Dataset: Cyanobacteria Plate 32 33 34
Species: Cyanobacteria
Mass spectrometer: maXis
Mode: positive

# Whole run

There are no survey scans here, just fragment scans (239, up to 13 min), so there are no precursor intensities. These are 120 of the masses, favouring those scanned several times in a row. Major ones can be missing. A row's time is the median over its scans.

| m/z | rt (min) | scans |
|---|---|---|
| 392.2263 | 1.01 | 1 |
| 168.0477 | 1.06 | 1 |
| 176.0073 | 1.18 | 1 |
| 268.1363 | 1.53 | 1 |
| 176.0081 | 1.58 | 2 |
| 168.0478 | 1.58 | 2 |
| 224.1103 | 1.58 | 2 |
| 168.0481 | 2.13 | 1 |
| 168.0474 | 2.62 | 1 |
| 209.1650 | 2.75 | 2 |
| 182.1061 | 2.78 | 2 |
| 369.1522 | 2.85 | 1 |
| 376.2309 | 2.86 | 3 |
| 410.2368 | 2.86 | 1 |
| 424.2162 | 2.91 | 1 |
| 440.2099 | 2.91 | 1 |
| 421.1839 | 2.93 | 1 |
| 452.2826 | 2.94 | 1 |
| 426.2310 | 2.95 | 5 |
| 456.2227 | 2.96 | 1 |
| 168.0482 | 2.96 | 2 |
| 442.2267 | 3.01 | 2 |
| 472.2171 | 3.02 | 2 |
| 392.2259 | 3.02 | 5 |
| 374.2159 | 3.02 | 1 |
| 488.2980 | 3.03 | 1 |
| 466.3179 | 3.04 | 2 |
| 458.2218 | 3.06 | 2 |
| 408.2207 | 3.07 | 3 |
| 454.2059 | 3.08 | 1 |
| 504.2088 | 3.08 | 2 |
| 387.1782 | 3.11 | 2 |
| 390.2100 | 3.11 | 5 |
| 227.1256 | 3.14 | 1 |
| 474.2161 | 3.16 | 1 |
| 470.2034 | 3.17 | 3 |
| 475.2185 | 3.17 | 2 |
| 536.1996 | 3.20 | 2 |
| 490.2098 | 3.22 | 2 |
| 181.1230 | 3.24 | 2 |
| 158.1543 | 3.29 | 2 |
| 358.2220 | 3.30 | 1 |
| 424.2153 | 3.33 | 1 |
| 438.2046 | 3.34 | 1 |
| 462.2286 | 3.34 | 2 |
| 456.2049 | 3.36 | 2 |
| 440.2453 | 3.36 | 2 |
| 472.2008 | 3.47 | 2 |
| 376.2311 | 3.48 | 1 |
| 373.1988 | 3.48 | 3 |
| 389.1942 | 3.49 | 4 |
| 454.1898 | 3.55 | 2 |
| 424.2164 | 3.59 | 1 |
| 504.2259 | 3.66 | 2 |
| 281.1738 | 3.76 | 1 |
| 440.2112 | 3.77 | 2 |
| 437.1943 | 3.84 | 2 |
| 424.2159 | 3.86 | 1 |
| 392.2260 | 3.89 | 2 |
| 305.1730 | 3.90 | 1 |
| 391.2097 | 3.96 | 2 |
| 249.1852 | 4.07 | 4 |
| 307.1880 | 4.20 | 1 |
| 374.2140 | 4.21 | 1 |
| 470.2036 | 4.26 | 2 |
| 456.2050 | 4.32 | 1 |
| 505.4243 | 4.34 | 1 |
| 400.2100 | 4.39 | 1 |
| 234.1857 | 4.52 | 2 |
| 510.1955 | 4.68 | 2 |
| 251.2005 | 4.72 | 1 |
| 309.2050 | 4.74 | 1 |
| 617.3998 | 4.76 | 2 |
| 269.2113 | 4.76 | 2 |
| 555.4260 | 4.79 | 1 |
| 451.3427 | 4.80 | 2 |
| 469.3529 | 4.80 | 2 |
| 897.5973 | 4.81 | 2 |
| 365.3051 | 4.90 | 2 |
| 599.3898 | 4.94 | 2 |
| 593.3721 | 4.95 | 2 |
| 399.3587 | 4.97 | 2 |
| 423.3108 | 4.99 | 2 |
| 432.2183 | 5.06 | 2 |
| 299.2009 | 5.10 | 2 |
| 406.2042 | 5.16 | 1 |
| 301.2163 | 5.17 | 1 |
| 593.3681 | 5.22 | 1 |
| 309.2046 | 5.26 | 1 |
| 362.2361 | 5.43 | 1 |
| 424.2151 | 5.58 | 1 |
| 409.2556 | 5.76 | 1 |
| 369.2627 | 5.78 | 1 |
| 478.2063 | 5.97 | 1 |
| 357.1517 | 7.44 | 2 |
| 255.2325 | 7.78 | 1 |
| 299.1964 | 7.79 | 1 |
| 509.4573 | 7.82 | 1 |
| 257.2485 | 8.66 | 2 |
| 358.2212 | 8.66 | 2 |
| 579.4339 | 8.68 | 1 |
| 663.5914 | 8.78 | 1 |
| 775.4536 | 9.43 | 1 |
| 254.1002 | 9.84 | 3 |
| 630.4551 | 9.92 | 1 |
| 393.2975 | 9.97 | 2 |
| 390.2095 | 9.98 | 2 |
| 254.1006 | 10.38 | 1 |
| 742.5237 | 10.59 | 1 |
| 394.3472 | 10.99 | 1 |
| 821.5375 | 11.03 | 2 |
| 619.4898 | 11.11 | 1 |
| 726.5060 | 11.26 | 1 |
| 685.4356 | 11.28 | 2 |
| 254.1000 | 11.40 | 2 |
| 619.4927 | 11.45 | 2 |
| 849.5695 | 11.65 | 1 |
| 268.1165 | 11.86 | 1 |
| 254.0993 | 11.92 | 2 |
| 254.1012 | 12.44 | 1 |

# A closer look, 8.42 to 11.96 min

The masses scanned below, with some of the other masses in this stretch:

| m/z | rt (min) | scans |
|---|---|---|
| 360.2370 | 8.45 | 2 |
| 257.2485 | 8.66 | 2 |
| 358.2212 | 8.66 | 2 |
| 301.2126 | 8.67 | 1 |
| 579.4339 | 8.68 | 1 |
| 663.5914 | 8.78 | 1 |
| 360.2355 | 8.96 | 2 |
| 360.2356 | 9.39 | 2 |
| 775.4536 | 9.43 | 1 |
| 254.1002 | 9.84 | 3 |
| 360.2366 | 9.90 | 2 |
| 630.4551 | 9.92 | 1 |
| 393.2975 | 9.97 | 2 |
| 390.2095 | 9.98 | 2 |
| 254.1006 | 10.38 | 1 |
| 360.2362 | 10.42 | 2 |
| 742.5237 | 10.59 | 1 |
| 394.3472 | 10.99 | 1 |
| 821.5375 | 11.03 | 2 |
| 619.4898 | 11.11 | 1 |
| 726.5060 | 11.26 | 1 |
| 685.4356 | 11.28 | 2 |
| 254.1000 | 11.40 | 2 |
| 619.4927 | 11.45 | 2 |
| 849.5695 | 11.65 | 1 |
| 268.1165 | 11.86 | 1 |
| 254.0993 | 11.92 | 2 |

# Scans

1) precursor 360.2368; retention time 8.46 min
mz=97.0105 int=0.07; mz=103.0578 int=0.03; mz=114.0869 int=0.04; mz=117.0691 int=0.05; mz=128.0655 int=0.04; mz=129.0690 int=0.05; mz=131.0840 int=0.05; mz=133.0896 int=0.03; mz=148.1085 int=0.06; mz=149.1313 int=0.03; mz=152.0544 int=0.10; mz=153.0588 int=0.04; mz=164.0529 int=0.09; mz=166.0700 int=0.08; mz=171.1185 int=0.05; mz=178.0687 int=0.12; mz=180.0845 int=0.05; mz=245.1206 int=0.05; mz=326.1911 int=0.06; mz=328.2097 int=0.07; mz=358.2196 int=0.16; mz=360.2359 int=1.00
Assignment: Ion formula probably C22H34NOS+.

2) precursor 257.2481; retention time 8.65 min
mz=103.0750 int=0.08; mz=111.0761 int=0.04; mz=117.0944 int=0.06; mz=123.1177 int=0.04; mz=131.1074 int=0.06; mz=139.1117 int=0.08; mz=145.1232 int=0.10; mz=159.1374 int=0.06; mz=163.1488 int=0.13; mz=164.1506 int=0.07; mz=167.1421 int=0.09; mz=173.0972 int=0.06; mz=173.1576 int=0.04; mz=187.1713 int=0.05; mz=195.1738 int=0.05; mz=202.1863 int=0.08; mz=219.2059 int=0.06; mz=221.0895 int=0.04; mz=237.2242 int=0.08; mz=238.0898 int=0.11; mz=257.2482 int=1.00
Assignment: Ion C16H33O2+, likely [M+H]+ of C16H32O2; structure open.

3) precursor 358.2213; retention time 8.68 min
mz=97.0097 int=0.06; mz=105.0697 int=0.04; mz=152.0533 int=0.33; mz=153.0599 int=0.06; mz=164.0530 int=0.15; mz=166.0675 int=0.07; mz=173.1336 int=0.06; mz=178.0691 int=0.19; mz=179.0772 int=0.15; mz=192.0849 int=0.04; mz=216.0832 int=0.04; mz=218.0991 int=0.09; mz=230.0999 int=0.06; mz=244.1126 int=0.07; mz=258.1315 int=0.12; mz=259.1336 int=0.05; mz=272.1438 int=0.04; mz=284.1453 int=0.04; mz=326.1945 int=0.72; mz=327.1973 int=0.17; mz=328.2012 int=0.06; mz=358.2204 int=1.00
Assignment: Ion C22H32NOS+, likely [M+H]+ of C22H31NOS; structure open. Confidence 0.78.
Candidates for C22H31NOS [M+H]+, with the chance of each:
C=CCC(CCC=CC=CCCC=Cc1csc(C2CC2C)n1)OC (in silico), p=11%
C=CCC(O)CCC(C)=CC=CCCC=Cc1csc(C2CC2C)n1, p=10%
not listed, p=79%
Assigned peaks:
97.0097: C5H5S+
105.0697: C8H9+
164.0530: C9H10NS+
173.1336: C13H17+
178.0691: C10H12NS+
179.0772: C10H13NS+•
192.0849: C11H14NS+
216.0832: C13H14NS+
218.0991: C13H16NS+
230.0999: C14H16NS+
258.1315: C16H20NS+
284.1453: C18H22NS+ (loss of C4H10O)
326.1945: C21H28NS+ (loss of CH4O)
358.2204: precursor

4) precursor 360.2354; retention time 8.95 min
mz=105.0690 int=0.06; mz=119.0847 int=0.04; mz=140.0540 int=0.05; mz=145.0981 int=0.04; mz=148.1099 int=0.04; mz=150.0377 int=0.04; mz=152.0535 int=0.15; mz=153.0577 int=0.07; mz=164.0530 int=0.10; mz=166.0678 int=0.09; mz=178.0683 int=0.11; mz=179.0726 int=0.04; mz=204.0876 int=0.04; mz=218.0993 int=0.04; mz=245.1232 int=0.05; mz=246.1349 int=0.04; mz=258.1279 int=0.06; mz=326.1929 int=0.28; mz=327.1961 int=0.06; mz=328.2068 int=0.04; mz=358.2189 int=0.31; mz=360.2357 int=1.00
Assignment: Ion C22H34NOS+, likely [M+H]+ of C22H33NOS; structure open. Confidence 0.73.
Candidates for C22H33NOS [M+H]+, with the chance of each:
Curacin D, C=CCC(CCC=CC=CCCC=CC1CSC(C2CC2C)=N1)OC, p=23%
C=CCC(CCC(C)=CC=CCCC=CC1CSC(C2CC2)=N1)OC, p=5%
not listed, p=72%
Assigned peaks:
105.0690: C8H9+
119.0847: C9H11+
150.0377: C8H8NS+
164.0530: C9H10NS+
178.0683: C10H12NS+
218.0993: C13H16NS+
245.1232: C15H19NS+•
326.1929: C21H28NS+
360.2357: precursor

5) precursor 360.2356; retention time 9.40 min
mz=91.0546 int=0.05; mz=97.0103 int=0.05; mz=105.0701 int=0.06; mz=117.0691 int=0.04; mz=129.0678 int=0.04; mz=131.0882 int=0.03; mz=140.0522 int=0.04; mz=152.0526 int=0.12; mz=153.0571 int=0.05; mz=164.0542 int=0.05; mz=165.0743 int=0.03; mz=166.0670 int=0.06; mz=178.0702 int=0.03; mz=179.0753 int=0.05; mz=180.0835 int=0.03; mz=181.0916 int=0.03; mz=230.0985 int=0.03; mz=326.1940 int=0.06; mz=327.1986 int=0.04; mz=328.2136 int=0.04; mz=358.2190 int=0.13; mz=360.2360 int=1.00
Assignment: Ion formula probably C22H34NOS+. Confidence 0.58.
Candidates for C22H33NOS [M+H]+, with the chance of each:
Curacin D, C=CCC(CCC=CC=CCCC=CC1CSC(C2CC2C)=N1)OC, p=38%
C=CCC(CCC(C)=CC=CCCC=CC1CSC(C2CC2)=N1)OC, p=6%
C=CCC(O)CCC(C)=CC=CCCC=CC1CSC(C2CC2C)=N1, p=4%
not listed, p=52%
Assigned peaks:
91.0546: C7H7+
97.0103: C5H5S+
105.0701: C8H9+
117.0691: C9H9+
131.0882: C7H15S+
140.0522: C7H10NS+
179.0753: C10H13NS+•
180.0835: C10H14NS+
181.0916: C10H15NS+•
230.0985: C14H16NS+
326.1940: C21H28NS+
360.2360: precursor

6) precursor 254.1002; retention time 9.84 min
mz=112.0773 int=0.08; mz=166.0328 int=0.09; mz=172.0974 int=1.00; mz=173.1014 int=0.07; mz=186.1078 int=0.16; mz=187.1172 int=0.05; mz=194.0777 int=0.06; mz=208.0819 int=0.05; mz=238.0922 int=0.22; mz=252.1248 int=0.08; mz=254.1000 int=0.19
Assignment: Ion C10H17NNaO5+, likely [M+Na]+ of C10H17NO5; structure open. Confidence 0.86. Class: Carboxylic acids and derivatives. This scan alone may not settle the call.
Candidates for C10H17NO5 [M+Na]+, with the chance of each:
2-[acetyl(2-acetyloxyethyl)amino]ethyl acetate, CC(=O)OCCN(CCOC(C)=O)C(C)=O, p=43%
not listed, p=57%
Assigned peaks:
172.0974: C8H14NO3+ (loss of C2H3NaO2)
194.0777: C8H13NNaO3+ (loss of C2H4O2)
254.1000: precursor

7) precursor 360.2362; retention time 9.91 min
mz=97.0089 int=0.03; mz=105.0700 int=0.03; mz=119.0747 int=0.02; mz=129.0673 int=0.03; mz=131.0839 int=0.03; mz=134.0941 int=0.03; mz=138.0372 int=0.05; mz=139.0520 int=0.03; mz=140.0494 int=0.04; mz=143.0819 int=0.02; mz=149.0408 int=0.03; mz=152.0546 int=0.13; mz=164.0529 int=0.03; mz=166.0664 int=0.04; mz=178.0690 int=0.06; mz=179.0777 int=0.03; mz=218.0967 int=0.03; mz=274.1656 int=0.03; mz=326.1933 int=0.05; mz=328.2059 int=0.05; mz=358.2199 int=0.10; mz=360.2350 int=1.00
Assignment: Ion formula probably C22H34NOS+.

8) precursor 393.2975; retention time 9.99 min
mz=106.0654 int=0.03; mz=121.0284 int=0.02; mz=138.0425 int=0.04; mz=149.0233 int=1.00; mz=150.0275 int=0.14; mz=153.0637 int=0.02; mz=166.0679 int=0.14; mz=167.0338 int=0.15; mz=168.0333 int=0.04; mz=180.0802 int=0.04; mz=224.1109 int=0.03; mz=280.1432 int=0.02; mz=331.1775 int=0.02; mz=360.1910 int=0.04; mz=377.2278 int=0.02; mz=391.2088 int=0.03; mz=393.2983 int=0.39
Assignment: Composition C22H42NaO4+; not identified further. Another ion of the same compound would help confirm this.

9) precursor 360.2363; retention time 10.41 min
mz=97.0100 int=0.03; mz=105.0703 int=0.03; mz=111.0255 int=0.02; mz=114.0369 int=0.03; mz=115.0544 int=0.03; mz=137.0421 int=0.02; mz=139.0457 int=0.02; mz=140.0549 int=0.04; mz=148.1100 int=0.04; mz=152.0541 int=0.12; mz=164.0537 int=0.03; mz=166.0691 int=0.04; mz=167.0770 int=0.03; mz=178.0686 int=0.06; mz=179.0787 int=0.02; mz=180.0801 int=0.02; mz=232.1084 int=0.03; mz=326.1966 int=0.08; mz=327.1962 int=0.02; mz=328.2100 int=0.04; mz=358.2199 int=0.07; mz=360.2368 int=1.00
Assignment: Ion C22H34NOS+, likely [M+H]+ of C22H33NOS; structure open.

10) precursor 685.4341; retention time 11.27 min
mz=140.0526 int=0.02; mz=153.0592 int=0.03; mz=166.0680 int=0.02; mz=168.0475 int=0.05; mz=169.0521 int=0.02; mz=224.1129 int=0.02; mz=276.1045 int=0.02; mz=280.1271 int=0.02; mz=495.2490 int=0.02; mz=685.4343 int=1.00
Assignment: Ion formula probably C42H63NaO4P+. Another ion of the same compound would help confirm this.

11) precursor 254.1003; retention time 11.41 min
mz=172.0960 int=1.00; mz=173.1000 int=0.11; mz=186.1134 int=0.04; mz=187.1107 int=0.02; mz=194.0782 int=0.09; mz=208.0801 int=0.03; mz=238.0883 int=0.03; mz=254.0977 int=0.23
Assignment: Ion C10H17NNaO5+, likely [M+Na]+ of C10H17NO5; structure open. Confidence 0.91. Class: Carboxylic acids and derivatives.
Candidates for C10H17NO5 [M+Na]+, with the chance of each:
2-[acetyl(2-acetyloxyethyl)amino]ethyl acetate, CC(=O)OCCN(CCOC(C)=O)C(C)=O, p=42%
(2-acetamido-3-acetyloxybutyl) acetate, CC(=O)NC(COC(C)=O)C(C)OC(C)=O, p=4%
CC(=O)OCC(COC(C)=O)N(C)C(C)=O (in silico), p=3%
not listed, p=51%
Assigned peaks:
172.0960: C8H14NO3+ (loss of C2H3NaO2)
186.1134: C9H16NO3+ (loss of CHNaO2)
194.0782: C8H13NNaO3+ (loss of C2H4O2)
254.0977: precursor

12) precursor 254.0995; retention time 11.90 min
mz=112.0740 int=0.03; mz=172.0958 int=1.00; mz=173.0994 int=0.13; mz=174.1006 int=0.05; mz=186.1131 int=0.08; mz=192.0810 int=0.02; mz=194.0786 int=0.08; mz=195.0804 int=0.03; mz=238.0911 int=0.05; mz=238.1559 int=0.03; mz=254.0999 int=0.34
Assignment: Ion C10H17NNaO5+, likely [M+Na]+ of C10H17NO5; structure open. Confidence 0.90. Class: Carboxylic acids and derivatives.
Candidates for C10H17NO5 [M+Na]+, with the chance of each:
2-[acetyl(2-acetyloxyethyl)amino]ethyl acetate, CC(=O)OCCN(CCOC(C)=O)C(C)=O, p=42%
(2-acetamido-3-acetyloxybutyl) acetate, CC(=O)NC(COC(C)=O)C(C)OC(C)=O, p=4%
CC(=O)OCC(COC(C)=O)N(C)C(C)=O (in silico), p=3%
not listed, p=51%
Assigned peaks:
172.0958: C8H14NO3+ (loss of C2H3NaO2)
186.1131: C9H16NO3+ (loss of CHNaO2)
194.0786: C8H13NNaO3+ (loss of C2H4O2)
254.0999: precursor

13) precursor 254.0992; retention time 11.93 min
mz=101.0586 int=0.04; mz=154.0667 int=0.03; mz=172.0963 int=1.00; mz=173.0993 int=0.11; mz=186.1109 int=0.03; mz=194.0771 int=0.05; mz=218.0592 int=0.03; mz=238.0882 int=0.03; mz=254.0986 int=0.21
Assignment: Ion C10H17NNaO5+, likely [M+Na]+ of C10H17NO5; structure open. Confidence 0.91. Class: Carboxylic acids and derivatives.
Candidates for C10H17NO5 [M+Na]+, with the chance of each:
2-[acetyl(2-acetyloxyethyl)amino]ethyl acetate, CC(=O)OCCN(CCOC(C)=O)C(C)=O, p=42%
(2-acetamido-3-acetyloxybutyl) acetate, CC(=O)NC(COC(C)=O)C(C)OC(C)=O, p=4%
CC(=O)OCC(COC(C)=O)N(C)C(C)=O (in silico), p=3%
not listed, p=51%
Assigned peaks:
172.0963: C8H14NO3+ (loss of C2H3NaO2)
254.0986: precursor

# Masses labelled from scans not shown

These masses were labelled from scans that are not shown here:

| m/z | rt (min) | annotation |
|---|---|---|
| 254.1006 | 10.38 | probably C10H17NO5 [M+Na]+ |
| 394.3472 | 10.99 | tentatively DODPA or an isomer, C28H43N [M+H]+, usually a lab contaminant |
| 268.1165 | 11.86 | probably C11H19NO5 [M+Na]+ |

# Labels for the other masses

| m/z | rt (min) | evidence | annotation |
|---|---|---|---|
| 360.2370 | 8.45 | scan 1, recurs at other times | tentatively C22H34NOS+ (perhaps background, or a peak's tail) |
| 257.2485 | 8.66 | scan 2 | probably C16H32O2 [M+H]+ |
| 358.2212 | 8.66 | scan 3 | probably C22H31NOS [M+H]+ |
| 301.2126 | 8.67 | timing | probably [M+2Na-H]+ of the molecule that gives 257.2485 (C16H32O2) |
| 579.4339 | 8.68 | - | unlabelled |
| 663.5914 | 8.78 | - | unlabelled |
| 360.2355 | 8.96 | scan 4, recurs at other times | probably C22H33NOS [M+H]+ (perhaps background, or a peak's tail) |
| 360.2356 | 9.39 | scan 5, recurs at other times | tentatively C22H34NOS+ (perhaps background, or a peak's tail) |
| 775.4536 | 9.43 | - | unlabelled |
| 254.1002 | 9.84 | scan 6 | probably C10H17NO5 [M+Na]+ |
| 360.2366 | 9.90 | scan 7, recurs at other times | tentatively C22H34NOS+ (perhaps background, or a peak's tail) |
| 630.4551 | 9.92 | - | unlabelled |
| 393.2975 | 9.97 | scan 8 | probably C22H42NaO4+ |
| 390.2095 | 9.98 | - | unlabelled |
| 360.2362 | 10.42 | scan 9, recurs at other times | probably C22H33NOS [M+H]+ (perhaps background, or a peak's tail) |
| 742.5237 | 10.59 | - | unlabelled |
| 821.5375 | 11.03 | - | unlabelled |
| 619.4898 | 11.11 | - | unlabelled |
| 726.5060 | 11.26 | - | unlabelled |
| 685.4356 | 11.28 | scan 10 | tentatively C42H63NaO4P+ |
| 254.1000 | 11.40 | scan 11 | probably C10H17NO5 [M+Na]+ |
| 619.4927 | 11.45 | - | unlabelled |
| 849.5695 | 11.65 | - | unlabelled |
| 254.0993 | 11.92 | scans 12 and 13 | probably C10H17NO5 [M+Na]+ |

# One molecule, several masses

- At 8.66 min, 2 masses probably come from one molecule, C16H32O2: 257.2485 [M+H]+ and 301.2126 [M+2Na-H]+.